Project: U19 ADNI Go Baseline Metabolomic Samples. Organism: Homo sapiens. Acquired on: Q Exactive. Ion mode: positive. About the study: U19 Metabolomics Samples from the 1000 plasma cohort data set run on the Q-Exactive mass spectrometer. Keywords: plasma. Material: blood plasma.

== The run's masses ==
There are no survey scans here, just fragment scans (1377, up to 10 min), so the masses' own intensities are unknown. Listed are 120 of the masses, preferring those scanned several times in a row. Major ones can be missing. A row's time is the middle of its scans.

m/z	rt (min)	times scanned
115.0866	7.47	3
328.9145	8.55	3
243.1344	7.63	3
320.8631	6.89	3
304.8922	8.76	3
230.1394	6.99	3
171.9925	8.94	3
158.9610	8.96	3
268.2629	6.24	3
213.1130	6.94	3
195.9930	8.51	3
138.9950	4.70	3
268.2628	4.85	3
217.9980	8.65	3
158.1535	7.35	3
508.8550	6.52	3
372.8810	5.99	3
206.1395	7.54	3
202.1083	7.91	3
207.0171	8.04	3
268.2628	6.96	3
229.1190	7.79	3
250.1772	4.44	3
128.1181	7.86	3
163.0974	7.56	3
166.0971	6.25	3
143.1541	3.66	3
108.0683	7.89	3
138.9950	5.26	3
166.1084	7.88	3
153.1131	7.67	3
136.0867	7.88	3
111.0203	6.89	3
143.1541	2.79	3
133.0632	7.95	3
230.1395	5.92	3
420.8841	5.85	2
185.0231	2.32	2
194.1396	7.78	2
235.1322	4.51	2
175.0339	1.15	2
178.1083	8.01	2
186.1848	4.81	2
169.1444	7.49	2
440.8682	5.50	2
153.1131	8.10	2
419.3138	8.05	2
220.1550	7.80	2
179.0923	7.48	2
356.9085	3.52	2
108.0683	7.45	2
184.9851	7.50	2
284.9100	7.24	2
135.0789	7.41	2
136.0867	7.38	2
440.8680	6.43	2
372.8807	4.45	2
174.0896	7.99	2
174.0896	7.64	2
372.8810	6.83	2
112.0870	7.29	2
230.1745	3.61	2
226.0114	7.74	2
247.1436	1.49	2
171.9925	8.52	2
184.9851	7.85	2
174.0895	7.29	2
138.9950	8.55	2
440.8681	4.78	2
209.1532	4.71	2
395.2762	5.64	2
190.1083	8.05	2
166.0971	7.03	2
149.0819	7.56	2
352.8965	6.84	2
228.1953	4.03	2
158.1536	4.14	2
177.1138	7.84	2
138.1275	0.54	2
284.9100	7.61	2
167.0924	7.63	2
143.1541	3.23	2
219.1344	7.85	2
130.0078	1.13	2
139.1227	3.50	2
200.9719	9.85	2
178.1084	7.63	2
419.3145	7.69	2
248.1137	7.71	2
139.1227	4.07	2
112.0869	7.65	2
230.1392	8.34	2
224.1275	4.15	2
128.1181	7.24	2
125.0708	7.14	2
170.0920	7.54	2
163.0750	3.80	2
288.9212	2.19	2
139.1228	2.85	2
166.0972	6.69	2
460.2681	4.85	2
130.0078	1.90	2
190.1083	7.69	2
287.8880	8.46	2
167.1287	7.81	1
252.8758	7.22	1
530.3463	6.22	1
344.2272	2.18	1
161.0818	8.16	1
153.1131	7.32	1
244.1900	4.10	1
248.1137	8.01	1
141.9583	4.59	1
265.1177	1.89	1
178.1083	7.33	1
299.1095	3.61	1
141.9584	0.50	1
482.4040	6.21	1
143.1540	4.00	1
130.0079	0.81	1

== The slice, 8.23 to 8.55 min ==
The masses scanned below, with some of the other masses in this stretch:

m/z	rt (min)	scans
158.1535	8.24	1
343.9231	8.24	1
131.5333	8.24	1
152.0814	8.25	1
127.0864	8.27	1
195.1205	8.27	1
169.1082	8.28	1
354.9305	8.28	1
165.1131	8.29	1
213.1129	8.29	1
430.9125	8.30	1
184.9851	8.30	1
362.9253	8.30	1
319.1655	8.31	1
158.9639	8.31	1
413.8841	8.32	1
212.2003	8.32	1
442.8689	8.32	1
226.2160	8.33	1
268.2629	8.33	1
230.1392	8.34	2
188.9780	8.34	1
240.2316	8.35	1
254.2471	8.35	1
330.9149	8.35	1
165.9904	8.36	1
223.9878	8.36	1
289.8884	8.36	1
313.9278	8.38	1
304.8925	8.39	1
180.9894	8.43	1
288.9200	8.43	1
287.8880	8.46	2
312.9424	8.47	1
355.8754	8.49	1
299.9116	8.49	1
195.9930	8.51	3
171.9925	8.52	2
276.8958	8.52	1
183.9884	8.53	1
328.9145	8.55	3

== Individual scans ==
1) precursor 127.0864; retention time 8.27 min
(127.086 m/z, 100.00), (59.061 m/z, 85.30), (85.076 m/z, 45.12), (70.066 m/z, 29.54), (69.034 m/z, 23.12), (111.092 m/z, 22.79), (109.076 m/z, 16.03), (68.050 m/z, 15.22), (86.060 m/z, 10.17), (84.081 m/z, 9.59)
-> Ion C6H11N2O+, likely [M+H]+ of C6H10N2O; structure open. (p = 0.85).
Peak assignments:
  59.061 = C2H7N2+
  68.050 = C4H6N+
  69.034 = C4H5O+
  70.066 = C4H8N+
  84.081 = C5H10N+
  85.076 = C4H9N2+
  86.060 = C4H8NO+
  109.076 = C6H9N2+
  127.086 = C6H11N2O+ precursor

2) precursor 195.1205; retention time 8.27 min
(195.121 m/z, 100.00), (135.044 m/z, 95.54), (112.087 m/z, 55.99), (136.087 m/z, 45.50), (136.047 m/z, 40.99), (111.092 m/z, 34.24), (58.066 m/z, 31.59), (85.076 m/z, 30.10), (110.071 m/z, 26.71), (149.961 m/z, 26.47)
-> The ion is C11H16NO2+. The selected precursor is its M+1 isotope peak.

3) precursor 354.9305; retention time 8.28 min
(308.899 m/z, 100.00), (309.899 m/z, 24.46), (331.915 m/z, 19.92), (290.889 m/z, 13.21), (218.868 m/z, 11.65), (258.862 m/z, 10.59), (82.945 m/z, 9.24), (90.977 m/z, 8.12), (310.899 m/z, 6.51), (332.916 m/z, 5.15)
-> Likely inorganic or metal-containing ion. (p = 0.80)

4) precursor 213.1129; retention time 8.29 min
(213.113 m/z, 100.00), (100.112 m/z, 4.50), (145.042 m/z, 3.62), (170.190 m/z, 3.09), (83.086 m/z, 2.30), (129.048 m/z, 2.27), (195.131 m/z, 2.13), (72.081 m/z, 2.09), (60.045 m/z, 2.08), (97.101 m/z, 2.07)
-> Ion formula probably C12H13N4+. This ion alone may not settle the call.

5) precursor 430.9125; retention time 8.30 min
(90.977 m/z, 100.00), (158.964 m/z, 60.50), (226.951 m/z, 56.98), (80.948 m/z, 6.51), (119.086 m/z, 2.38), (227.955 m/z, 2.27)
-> Likely salt cluster ion. (p = 0.84)

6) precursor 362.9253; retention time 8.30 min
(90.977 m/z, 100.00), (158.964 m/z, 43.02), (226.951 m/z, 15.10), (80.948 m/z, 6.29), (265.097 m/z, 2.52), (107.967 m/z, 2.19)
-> Likely salt cluster ion. (p = 0.94)

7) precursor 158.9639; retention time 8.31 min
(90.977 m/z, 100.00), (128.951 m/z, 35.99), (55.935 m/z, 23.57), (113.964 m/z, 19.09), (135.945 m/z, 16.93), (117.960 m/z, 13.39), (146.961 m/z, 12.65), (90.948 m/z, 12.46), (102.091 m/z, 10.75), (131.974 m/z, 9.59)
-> Likely salt cluster ion. (p = 0.80)

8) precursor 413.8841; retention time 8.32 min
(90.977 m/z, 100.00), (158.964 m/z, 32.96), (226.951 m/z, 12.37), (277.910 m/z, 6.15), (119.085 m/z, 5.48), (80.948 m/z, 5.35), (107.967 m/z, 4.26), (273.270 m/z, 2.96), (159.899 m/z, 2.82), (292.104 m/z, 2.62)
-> Likely inorganic or metal-containing ion. (p = 0.80)

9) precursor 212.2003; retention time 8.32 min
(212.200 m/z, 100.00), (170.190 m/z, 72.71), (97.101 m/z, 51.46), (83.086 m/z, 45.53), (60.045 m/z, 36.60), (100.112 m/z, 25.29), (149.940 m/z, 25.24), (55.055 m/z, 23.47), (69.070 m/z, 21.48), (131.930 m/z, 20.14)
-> Ion C13H26NO+, likely [M+H]+ of C13H25NO; structure open. (p = 0.85).
Peak assignments:
  55.055 = C4H7+
  60.045 = C2H6NO+
  69.070 = C5H9+
  83.086 = C6H11+
  97.101 = C7H13+
  100.112 = C6H14N+
  170.190 = C11H24N+
  212.200 = C13H26NO+ precursor

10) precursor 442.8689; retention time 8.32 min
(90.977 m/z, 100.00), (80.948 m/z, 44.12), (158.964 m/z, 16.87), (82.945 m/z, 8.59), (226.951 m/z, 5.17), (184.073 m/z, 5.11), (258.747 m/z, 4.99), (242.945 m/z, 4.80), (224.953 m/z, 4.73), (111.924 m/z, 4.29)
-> Likely inorganic or metal-containing ion. (p = 0.80)

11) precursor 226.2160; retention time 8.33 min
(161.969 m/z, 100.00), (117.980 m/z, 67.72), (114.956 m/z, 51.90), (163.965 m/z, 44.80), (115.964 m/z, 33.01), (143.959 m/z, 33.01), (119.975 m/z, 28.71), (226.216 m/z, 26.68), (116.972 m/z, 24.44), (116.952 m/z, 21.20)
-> Likely inorganic or metal-containing ion. A better scan would help confirm this. (p = 0.78)

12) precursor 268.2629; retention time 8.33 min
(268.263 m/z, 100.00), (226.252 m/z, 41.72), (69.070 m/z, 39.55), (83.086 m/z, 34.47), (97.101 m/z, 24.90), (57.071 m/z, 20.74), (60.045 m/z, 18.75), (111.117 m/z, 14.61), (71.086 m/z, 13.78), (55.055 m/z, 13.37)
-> Ion formula probably C17H34NO+. (p = 0.88).
Peak assignments:
  55.055 = C4H7+
  57.071 = C4H9+
  60.045 = C2H6NO+
  69.070 = C5H9+
  71.086 = C5H11+
  83.086 = C6H11+
  97.101 = C7H13+
  111.117 = C8H15+
  226.252 = C15H32N+
  268.263 = C17H34NO+ precursor

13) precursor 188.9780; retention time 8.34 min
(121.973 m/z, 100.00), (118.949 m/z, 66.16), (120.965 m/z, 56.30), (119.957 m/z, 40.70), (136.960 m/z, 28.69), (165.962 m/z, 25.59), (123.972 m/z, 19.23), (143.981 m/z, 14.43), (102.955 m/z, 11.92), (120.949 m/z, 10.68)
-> Likely inorganic or metal-containing ion. (p = 0.80)

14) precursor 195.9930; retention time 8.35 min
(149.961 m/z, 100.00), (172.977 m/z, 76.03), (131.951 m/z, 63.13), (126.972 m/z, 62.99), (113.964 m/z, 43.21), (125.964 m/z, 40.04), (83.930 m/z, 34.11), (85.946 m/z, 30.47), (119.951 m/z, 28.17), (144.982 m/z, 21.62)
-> Likely inorganic or metal-containing ion. (p = 0.80)

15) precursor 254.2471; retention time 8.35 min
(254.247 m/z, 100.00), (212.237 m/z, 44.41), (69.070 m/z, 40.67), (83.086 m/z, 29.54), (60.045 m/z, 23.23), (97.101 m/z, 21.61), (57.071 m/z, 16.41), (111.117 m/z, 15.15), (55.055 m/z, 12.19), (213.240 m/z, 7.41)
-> Ion C16H32NO+, likely [M+H]+ of C16H31NO; structure open. (p = 0.82).
Peak assignments:
  55.055 = C4H7+
  57.071 = C4H9+
  60.045 = C2H6NO+
  69.070 = C5H9+
  83.086 = C6H11+
  97.101 = C7H13+
  111.117 = C8H15+
  212.237 = C14H30N+
  254.247 = C16H32NO+ precursor

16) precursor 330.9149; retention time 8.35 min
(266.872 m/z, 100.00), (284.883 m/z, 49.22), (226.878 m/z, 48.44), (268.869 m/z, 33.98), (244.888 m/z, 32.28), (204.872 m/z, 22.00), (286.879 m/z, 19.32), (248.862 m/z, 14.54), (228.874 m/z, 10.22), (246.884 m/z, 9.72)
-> Likely inorganic or metal-containing ion. (p = 0.80)

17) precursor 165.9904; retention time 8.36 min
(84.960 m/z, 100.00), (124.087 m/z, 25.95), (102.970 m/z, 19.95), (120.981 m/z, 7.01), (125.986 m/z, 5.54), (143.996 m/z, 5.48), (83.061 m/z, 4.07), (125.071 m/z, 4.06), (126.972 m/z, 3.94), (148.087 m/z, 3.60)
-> Likely inorganic or metal-containing ion. (p = 0.80)

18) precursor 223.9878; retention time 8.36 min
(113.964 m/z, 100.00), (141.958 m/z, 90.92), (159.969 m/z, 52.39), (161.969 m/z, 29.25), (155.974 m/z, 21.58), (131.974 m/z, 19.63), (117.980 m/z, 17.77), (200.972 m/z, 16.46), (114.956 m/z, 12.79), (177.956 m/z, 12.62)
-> Likely inorganic or metal-containing ion. (p = 0.80)

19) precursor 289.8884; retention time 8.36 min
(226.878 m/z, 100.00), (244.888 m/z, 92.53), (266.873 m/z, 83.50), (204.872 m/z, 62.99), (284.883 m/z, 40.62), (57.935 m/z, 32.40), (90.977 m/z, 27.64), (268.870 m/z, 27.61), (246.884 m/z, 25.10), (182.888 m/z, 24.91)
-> Likely inorganic or metal-containing ion. (p = 0.80)

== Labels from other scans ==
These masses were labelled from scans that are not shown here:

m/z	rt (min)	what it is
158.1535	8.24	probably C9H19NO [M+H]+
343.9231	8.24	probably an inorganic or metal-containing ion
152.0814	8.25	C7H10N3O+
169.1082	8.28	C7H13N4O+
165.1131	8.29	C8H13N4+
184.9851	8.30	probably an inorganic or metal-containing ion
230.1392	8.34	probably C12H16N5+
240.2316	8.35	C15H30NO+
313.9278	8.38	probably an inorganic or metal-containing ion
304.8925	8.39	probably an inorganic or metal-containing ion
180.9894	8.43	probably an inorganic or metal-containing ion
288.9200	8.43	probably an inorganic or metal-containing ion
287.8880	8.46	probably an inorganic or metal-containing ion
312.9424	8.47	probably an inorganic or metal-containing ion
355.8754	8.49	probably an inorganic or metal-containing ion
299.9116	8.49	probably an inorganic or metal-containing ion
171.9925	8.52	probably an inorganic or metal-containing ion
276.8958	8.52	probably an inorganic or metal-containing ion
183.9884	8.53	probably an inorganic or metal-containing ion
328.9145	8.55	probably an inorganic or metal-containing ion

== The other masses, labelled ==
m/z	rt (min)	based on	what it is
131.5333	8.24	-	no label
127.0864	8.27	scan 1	probably C6H10N2O [M+H]+
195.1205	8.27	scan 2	perhaps an isotope peak of C11H16NO2+
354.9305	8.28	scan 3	probably an inorganic or metal-containing ion
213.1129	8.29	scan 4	tentatively C12H13N4+
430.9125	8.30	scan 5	probably a salt cluster ion
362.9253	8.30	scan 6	probably a salt cluster ion
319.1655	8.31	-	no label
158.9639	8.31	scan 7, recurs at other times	probably a salt cluster ion (perhaps background, or a peak's tail)
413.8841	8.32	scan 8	probably an inorganic or metal-containing ion
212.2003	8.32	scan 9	probably C13H25NO [M+H]+
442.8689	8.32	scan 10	probably an inorganic or metal-containing ion
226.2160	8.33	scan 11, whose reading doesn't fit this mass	no label
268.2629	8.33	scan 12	tentatively C17H34NO+
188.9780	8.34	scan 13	probably an inorganic or metal-containing ion
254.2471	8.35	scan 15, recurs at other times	probably C16H31NO [M+H]+ (perhaps background, or a peak's tail)
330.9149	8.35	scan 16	probably an inorganic or metal-containing ion
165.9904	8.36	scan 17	probably an inorganic or metal-containing ion
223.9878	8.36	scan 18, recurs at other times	probably an inorganic or metal-containing ion (perhaps background, or a peak's tail)
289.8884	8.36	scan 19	probably an inorganic or metal-containing ion
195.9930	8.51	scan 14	probably an inorganic or metal-containing ion